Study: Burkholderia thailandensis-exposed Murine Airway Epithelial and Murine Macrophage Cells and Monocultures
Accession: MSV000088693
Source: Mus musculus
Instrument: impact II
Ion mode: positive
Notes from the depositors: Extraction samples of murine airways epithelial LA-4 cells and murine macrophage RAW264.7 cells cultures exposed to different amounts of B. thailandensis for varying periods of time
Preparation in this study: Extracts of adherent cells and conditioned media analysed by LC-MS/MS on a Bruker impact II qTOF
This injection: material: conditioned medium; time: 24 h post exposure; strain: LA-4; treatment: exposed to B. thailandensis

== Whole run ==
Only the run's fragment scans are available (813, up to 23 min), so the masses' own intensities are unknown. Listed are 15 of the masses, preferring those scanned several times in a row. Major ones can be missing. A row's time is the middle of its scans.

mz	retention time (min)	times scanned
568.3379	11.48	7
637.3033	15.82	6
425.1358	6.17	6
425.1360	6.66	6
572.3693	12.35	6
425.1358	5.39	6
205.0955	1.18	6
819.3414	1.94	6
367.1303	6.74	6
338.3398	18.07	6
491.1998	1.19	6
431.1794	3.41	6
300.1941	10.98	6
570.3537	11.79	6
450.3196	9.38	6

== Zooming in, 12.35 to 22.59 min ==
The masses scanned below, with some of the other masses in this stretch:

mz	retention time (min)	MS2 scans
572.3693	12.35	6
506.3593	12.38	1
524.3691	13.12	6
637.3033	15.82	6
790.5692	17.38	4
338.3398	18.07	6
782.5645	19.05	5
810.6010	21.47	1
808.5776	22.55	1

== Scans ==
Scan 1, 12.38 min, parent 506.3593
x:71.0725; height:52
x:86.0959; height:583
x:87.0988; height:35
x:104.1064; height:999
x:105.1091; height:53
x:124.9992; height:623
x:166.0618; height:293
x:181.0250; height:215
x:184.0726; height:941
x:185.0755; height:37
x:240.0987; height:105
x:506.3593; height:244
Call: A weak lead: LPC O-18:2, C26H52NO6P, [M+H]+. (p = 0.51).
Peak formulas, by exact mass: 86.0959 = C5H12N+; 104.1064 = C5H14NO+; 124.9992 = C2H6O4P+; 166.0618 = C5H13NO3P+; 181.0250 = C5H10O5P+; 184.0726 = C5H15NO4P+; 240.0987 = C8H19NO5P+; 506.3593 = precursor

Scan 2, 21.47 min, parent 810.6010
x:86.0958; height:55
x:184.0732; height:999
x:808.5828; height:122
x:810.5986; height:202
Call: Ion C46H85NO8P+, likely [M+H]+ of C46H84NO8P; structure open. (p = 0.81). Likely class: Glycerophospholipids. This scan alone may not settle the call.
Peak formulas, by exact mass: 86.0958 = C5H12N+; 184.0732 = C5H15NO4P+; 810.5986 = precursor

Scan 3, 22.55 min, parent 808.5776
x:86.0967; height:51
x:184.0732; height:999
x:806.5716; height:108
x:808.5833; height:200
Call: Ion C46H83NO8P+, likely [M+H]+ of C46H82NO8P; structure open. (p = 0.82).
Peak formulas, by exact mass: 86.0967 = C5H12N+; 184.0732 = C5H15NO4P+; 808.5833 = precursor

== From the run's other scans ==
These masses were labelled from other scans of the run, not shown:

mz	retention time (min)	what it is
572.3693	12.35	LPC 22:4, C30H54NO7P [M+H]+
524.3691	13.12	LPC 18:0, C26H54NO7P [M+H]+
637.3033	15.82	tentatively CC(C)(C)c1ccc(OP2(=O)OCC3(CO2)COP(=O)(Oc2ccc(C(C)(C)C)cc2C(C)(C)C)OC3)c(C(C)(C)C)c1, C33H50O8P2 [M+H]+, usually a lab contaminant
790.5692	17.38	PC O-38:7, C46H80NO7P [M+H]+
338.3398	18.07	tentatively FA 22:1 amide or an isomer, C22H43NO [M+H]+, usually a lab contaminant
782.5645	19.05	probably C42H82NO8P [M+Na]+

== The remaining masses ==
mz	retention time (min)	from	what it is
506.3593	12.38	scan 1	tentatively LPC O-18:2, C26H52NO6P [M+H]+
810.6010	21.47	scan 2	probably C46H84NO8P [M+H]+
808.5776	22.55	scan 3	probably C46H82NO8P [M+H]+